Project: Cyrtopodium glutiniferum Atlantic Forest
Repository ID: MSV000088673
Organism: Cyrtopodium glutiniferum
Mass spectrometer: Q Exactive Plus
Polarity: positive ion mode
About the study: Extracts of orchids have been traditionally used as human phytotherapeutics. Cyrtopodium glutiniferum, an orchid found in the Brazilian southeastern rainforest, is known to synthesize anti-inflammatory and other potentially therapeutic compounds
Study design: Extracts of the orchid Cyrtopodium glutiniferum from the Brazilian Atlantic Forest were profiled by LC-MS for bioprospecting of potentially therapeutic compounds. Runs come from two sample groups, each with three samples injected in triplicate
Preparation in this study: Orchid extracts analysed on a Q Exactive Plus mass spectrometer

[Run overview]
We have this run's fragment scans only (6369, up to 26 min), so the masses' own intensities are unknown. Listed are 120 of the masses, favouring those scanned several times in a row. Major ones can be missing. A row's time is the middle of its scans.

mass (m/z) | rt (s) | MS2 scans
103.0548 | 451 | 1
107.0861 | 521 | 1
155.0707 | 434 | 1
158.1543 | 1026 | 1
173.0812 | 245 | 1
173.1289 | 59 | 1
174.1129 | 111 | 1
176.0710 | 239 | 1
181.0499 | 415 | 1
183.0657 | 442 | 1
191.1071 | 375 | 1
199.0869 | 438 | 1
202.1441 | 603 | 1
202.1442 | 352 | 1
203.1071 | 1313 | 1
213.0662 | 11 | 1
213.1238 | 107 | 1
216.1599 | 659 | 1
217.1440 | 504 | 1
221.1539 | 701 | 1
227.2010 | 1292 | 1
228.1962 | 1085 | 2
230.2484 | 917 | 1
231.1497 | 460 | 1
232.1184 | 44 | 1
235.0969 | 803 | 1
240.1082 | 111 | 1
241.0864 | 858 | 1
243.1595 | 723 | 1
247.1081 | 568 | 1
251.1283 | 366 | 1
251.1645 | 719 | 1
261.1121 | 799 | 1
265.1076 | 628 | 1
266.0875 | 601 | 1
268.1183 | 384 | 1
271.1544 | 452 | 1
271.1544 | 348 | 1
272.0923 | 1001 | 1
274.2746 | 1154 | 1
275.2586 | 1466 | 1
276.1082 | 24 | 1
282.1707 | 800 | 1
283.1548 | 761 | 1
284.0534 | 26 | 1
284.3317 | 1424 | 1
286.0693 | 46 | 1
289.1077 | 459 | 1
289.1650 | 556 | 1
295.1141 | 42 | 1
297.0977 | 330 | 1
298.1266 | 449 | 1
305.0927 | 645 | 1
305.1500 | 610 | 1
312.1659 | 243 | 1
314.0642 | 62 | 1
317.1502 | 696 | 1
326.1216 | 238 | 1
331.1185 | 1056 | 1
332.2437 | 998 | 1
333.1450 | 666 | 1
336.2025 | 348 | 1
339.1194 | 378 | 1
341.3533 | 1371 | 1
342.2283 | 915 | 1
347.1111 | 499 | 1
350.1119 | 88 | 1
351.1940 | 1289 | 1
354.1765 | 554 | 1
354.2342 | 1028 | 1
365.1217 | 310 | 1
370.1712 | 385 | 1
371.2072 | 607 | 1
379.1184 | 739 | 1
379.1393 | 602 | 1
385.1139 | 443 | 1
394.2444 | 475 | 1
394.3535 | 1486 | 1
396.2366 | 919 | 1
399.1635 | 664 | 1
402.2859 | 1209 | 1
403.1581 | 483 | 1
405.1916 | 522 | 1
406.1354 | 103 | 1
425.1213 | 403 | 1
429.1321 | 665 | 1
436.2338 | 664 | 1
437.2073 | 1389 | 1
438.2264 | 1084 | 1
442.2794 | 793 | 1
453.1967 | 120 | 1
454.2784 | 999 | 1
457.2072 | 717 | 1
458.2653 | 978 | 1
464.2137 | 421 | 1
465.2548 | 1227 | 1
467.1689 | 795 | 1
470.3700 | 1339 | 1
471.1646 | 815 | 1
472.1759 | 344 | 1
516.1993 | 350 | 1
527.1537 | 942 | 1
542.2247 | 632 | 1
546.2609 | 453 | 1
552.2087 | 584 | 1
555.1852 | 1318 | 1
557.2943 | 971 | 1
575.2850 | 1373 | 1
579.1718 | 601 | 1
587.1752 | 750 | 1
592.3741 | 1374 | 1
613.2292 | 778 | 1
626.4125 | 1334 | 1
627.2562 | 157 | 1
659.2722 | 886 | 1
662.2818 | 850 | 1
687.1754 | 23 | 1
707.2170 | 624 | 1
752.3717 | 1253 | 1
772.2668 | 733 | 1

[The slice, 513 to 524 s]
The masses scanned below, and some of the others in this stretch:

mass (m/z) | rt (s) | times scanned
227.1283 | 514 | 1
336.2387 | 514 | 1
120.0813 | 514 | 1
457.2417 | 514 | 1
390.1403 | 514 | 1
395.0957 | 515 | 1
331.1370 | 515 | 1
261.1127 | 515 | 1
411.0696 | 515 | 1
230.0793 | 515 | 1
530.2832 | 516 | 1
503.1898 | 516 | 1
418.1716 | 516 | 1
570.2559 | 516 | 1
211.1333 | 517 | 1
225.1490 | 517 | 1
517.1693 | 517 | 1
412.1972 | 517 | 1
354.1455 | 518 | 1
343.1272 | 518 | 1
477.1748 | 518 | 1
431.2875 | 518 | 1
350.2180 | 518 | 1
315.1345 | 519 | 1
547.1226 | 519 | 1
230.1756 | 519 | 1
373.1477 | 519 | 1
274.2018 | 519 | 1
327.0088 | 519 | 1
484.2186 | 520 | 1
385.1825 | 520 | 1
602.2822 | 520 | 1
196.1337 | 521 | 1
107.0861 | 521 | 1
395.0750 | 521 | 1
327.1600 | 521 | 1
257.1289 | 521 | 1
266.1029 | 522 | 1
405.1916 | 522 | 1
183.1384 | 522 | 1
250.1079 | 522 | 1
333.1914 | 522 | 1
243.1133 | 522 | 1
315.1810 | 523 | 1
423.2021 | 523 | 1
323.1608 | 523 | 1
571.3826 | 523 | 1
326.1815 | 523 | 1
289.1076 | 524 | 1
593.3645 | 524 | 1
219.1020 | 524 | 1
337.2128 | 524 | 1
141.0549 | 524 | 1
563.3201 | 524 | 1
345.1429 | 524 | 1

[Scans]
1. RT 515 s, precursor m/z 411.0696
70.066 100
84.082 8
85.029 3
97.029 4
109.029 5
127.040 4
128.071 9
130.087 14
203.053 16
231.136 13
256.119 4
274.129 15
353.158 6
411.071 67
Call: By mass alone: 130.087 C6H12NO2+, 128.071 C6H10NO2+, 109.029 C6H5O2+, 84.082 C5H10N+, 70.066 C4H8N+. Often a marker: 70.066 (proline immonium); isomers are possible.

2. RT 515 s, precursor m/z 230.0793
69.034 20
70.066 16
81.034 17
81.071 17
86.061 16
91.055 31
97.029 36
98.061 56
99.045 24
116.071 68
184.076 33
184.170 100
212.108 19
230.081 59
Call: By mass alone: 116.071 C5H10NO2+, 99.045 C5H7O2+, 98.061 C5H8NO+, 97.029 C5H5O2+, 91.055 C7H7+. Often a marker: 91.055 (benzyl or tropylium); isomers are possible.

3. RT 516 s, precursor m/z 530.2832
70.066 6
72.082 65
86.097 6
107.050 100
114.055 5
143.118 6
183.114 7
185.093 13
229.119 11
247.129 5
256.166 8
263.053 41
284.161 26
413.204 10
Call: By mass alone: 114.055 C5H8NO2+, 107.050 C7H7O+, 86.097 C5H12N+, 72.082 C4H10N+, 70.066 C4H8N+.

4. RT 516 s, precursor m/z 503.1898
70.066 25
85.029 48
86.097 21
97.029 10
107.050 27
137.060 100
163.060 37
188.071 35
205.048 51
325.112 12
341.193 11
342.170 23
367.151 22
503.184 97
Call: By mass alone: 107.050 C7H7O+, 97.029 C5H5O2+, 86.097 C5H12N+, 85.029 C4H5O2+, 70.066 C4H8N+. Often a marker: 86.097 (leucine or isoleucine immonium), 70.066 (proline immonium); isomers are possible.

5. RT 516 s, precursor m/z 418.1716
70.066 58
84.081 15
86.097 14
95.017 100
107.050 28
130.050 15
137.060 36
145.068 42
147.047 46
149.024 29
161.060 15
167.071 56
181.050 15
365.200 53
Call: Best ion formula, uncertain: C18H28NO10+. The call may need more than this one scan.

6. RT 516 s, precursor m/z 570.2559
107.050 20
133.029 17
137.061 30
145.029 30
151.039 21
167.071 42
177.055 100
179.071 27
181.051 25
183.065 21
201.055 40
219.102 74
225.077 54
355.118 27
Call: Likely formula C27H36O12 ([M+NH4]+, ion C27H40NO12+).

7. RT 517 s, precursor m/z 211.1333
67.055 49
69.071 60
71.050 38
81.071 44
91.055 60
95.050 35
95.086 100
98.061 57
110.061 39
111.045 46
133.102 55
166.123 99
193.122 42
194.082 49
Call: Likely formula C12H18O3 ([M+H]+, ion C12H19O3+).
Possible structures for C12H18O3 [M+H]+ (probability): Jasmonic acid, CCC=CCC1C(=O)CCC1CC(=O)O 32% | other 68%

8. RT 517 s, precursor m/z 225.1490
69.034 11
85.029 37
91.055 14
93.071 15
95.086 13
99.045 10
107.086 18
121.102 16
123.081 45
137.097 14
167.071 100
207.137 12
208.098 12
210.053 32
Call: Ion formula C13H21O3+; adduct and structure open.

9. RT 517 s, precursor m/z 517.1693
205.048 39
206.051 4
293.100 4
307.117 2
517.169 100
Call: Fragments: 307.117 C14H20NaO6+, 205.048 C9H10NaO4+. Likely formula C24H30O11 ([M+Na]+, ion C24H30NaO11+).

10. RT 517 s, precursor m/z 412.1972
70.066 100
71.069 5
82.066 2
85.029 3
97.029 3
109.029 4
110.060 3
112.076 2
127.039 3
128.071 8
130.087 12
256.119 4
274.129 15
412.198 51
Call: Likely formula C20H29NO8 ([M+H]+, ion C20H30NO8+). This scan alone may not settle the call.

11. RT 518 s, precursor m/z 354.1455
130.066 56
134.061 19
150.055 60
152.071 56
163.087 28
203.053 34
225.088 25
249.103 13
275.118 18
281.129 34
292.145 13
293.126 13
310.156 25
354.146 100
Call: Fragments: 281.129 C17H17N2O2+, 152.071 C8H10NO2+, 150.055 C8H8NO2+, 130.066 C9H8N+. Likely formula C19H19N3O4 ([M+H]+, ion C19H20N3O4+).
Possible structures for C19H19N3O4 [M+H]+ (probability): Cc1ncc(CO)c(C2NC(C(=O)O)Cc3c2[nH]c2ccccc32)c1O 27% | Cc1ncc(CO)c(C=NC(Cc2c[nH]c3ccccc23)C(=O)O)c1O 9% | O=C(O)C1=CC(=CC=NC(Cc2c[nH]c3ccccc23)C(=O)O)CCN1 3% | other 61%

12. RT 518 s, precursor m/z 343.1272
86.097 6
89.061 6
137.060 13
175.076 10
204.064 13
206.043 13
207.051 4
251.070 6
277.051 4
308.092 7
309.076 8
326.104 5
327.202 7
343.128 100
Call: Best ion formula, uncertain: C16H20N2NaO5+. Another ion of the same compound would help confirm this.

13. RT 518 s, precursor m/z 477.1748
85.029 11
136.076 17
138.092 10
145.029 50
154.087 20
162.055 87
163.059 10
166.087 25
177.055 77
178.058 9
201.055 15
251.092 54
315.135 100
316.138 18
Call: By mass alone: 154.087 C8H12NO2+, 138.092 C8H12NO+, 136.076 C8H10NO+, 85.029 C4H5O2+. Often a marker: 136.076 (tyrosine immonium); isomers are possible.

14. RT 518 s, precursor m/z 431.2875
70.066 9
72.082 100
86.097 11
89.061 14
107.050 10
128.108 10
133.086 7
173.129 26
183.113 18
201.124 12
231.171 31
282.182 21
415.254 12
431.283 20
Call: Likely formula C20H38N4O6 ([M+H]+, ion C20H39N4O6+). This scan alone may not settle the call.

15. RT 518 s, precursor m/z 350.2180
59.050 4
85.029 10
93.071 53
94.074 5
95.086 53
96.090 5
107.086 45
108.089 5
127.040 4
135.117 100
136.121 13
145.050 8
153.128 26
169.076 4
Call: Likely formula C16H28O7 ([M+NH4]+, ion C16H32NO7+). Class: Prenol lipids.
Possible structures for C16H28O7 [M+NH4]+ (probability): CC(C)C1(OC2OC(CO)C(O)C(O)C2O)CC=C(CO)CC1 5% | CC(C)=CCC(O)C(C)=CCOC1OC(CO)C(O)C(O)C1O 5% | other 90%

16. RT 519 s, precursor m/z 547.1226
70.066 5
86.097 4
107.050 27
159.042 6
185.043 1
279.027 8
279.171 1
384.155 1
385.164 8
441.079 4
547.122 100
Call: By mass alone: 107.050 C7H7O+, 86.097 C5H12N+. Often a marker: 86.097 (leucine or isoleucine immonium); isomers are possible.

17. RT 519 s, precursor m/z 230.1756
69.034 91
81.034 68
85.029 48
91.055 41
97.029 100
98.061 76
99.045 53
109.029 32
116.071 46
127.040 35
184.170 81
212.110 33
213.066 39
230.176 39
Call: Fragment formulas: 184.170 C11H22NO+, 98.061 C5H8NO+, 97.029 C5H5O2+, 69.034 C4H5O+. Likely formula C12H23NO3 ([M+H]+, ion C12H24NO3+). Class: Carboxylic acids and derivatives.

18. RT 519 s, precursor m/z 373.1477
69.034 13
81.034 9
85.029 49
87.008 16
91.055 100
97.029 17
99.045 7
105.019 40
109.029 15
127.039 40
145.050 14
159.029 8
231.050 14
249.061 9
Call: Ranked ion formulas (unconfirmed): C15H26NaO9+ 0.47. By mass alone: 127.039 C6H7O3+, 105.019 C3H5O4+, 97.029 C5H5O2+, 91.055 C7H7+, 85.029 C4H5O2+. Often a marker: 91.055 (benzyl or tropylium); isomers are possible.

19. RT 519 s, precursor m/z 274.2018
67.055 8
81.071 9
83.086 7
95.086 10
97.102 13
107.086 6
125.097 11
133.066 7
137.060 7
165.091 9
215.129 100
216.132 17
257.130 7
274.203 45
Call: Peaks explained: 215.129 C11H19O4+, 125.097 C8H13O+, 97.102 C7H13+, 95.086 C7H11+, 81.071 C6H9+, 67.055 C5H7+. Likely formula C14H24O4 ([M+NH4]+, ion C14H28NO4+).

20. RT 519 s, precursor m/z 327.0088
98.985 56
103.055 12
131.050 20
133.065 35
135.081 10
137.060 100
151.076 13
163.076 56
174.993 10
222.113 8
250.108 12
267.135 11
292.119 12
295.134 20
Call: Best ion formula, uncertain: C9H19Cl3O4P+. This scan alone may not settle the call.

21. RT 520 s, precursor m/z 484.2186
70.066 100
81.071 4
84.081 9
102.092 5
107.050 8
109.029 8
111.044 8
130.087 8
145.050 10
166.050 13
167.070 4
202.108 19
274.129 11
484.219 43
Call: By mass alone: 166.050 C8H8NO3+, 130.087 C6H12NO2+, 109.029 C6H5O2+, 107.050 C7H7O+, 84.081 C5H10N+.

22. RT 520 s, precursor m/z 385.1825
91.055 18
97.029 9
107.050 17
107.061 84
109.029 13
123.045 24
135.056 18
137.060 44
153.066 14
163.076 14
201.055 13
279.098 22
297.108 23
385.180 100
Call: By mass alone: 123.045 C7H7O2+, 109.029 C6H5O2+, 107.061 C6H7N2+, 107.050 C7H7O+, 91.055 C7H7+. Often a marker: 91.055 (benzyl or tropylium); isomers are possible.

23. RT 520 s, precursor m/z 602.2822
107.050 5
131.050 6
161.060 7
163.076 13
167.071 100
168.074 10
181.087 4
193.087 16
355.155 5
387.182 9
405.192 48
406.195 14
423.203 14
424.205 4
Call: Tentatively COc1cc(CC(CO)C(COC2OC(CO)C(O)C(O)C2O)Cc2cc(OC)c(O)c(OC)c2)cc(OC)c1O or a related isomer (C28H40O13, [M+NH4]+). Class: Lignan glycosides.
Possible structures for C28H40O13 [M+NH4]+ (probability): COc1cc(CC(CO)C(COC2OC(CO)C(O)C(O)C2O)Cc2cc(OC)c(O)c(OC)c2)cc(OC)c1O 23% | COCC(Cc1cc(OC)c(O)c(OC)c1)C(COC1OC(CO)C(O)C(O)C1O)Cc1cc(O)c(O)c(OC)c1 4% | COc1cc(CC(CO)C(CO)Cc2cc(OC)c(OC3OC(CO)C(O)C(O)C3O)c(OC)c2)cc(OC)c1O 3% | other 70%

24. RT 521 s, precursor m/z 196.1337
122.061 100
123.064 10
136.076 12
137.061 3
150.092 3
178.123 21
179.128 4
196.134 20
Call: Ion formula C11H18NO2+; adduct and structure open.

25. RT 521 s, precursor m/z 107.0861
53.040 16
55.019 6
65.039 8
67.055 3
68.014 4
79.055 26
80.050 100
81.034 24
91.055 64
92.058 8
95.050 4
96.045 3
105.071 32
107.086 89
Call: Assigned ions: 91.055 C7H7+, 79.055 C6H7+, 65.039 C5H5+, 53.040 C4H5+. Best ion formula, uncertain: C8H11+.

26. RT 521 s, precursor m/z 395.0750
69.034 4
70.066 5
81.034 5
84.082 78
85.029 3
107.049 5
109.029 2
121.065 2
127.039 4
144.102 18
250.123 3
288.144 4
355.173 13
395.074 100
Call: By mass alone: 144.102 C7H14NO2+, 107.049 C7H7O+, 84.082 C5H10N+, 81.034 C5H5O+, 70.066 C4H8N+. Often a marker: 84.082 (lysine or pipecolate immonium); isomers are possible.

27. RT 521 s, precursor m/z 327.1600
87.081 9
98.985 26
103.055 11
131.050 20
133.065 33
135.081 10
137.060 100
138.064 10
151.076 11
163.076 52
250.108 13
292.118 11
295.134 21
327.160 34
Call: Assigned ions: 295.134 C19H19O3+, 163.076 C10H11O2+, 137.060 C8H9O2+, 133.065 C9H9O+. Ion formula C20H23O4+; adduct and structure open.

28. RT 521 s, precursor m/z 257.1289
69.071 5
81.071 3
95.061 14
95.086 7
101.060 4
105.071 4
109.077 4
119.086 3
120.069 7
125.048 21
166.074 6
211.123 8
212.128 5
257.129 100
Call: Ion formula C15H17N2O2+; adduct and structure open.

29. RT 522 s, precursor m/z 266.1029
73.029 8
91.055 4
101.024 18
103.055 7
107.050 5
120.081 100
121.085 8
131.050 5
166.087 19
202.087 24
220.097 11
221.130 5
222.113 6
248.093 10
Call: Likely N-succinyl-phenylalanine, O=C(O)CCC(=O)NC(Cc1ccccc1)C(=O)O (C13H15NO5, [M+H]+). Class: Carboxylic acids and derivatives.
Possible structures for C13H15NO5 [M+H]+ (probability): N-succinyl-phenylalanine, O=C(O)CCC(=O)NC(Cc1ccccc1)C(=O)O 72% | other 28%

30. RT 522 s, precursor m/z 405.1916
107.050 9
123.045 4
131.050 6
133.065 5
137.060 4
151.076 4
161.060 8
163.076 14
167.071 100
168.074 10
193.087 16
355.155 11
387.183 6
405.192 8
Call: Fragment formulas: 193.087 C11H13O3+, 167.071 C9H11O3+. Ion formula C22H29O7+; adduct and structure open.

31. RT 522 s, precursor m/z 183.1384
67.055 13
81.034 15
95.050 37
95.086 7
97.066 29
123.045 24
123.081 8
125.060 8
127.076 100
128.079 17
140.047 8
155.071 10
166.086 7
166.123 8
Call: Peaks explained: 127.076 C7H11O2+, 123.081 C8H11O+, 97.066 C6H9O+, 95.050 C6H7O+, 81.034 C5H5O+, 67.055 C5H7+. Likely formula C11H18O2 ([M+H]+, ion C11H19O2+).

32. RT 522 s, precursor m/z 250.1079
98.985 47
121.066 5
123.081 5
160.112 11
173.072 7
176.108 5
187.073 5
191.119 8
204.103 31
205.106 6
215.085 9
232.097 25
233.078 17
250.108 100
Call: Mass differences fit H2O to 232.097, CH2O2 to 204.103, C2H2O3 to 176.108, C5H7NO3 to 121.066. By mass alone: 123.081 C8H11O+, 121.066 C8H9O+.

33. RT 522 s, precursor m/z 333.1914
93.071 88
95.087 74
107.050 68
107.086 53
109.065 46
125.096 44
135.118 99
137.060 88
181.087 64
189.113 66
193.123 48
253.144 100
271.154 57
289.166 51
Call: By mass alone: 135.118 C10H15+, 109.065 C7H9O+, 107.086 C8H11+, 107.050 C7H7O+, 93.071 C7H9+.

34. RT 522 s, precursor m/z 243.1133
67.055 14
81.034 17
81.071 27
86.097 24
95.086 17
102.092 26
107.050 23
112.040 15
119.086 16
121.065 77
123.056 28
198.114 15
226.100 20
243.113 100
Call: Likely formula C14H14N2O2 ([M+H]+, ion C14H15N2O2+).

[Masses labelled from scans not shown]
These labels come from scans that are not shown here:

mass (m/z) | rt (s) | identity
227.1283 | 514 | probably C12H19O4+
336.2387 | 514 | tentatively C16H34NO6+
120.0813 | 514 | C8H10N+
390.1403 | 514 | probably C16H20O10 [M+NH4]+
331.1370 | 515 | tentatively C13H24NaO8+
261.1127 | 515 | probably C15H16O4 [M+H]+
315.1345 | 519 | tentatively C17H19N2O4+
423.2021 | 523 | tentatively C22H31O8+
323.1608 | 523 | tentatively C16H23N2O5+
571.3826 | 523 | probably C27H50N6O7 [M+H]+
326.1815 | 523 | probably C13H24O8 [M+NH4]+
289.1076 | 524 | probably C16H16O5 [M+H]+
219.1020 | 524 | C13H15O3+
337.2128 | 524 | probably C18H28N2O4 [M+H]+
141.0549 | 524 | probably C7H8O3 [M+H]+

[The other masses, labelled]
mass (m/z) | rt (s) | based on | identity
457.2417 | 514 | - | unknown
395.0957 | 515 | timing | probably [M+Na]+ of the molecule that gives 390.1403 (C16H20O10)
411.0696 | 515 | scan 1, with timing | probably [M+K]+ of the molecule that gives 390.1403 (C16H20O10)
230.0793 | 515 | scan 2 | unknown
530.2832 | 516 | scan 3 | unknown
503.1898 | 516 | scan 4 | unknown
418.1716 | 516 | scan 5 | tentatively C18H28NO10+
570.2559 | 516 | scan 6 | probably C27H36O12 [M+NH4]+
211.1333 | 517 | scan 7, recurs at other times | probably C12H18O3 [M+H]+ (perhaps background, or a peak's tail)
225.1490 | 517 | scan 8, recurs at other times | C13H21O3+ (perhaps background, or a peak's tail)
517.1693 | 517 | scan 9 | probably C24H30O11 [M+Na]+
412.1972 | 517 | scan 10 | probably C20H29NO8 [M+H]+
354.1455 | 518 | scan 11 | probably C19H19N3O4 [M+H]+
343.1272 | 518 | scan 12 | tentatively C16H20N2NaO5+
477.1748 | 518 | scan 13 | unknown
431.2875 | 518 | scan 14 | probably C20H38N4O6 [M+H]+
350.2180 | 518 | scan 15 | probably C16H28O7 [M+NH4]+
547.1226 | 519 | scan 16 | unknown
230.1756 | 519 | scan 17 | probably C12H23NO3 [M+H]+
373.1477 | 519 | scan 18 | unknown
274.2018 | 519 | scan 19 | probably C14H24O4 [M+NH4]+
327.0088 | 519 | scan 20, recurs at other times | tentatively C9H19Cl3O4P+ (perhaps background, or a peak's tail)
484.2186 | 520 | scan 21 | unknown
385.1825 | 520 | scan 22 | unknown
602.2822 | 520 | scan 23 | tentatively COc1cc(CC(CO)C(COC2OC(CO)C(O)C(O)C2O)Cc2cc(OC)c(O)c(OC)c2)cc(OC)c1O or an isomer, C28H40O13 [M+NH4]+
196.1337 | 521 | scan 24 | C11H18NO2+
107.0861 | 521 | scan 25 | tentatively C8H11+
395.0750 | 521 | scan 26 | unknown
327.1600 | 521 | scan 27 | C20H23O4+
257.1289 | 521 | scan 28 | C15H17N2O2+
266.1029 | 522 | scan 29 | likely N-succinyl-phenylalanine, C13H15NO5 [M+H]+
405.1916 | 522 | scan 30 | C22H29O7+
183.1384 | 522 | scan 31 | probably C11H18O2 [M+H]+
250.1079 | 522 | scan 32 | unknown
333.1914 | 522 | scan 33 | unknown
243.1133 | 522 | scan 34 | probably C14H14N2O2 [M+H]+
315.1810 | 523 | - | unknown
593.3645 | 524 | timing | probably [M+Na]+ of the molecule that gives 571.3826 (C27H50N6O7)
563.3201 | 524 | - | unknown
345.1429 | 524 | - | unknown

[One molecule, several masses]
- At 514 s, 3 masses probably come from one molecule, C16H20O10: 390.1403 [M+NH4]+, 395.0957 [M+Na]+ and 411.0696 [M+K]+.
- At 523 s, 2 masses probably come from one molecule, C27H50N6O7: 571.3826 [M+H]+ and 593.3645 [M+Na]+.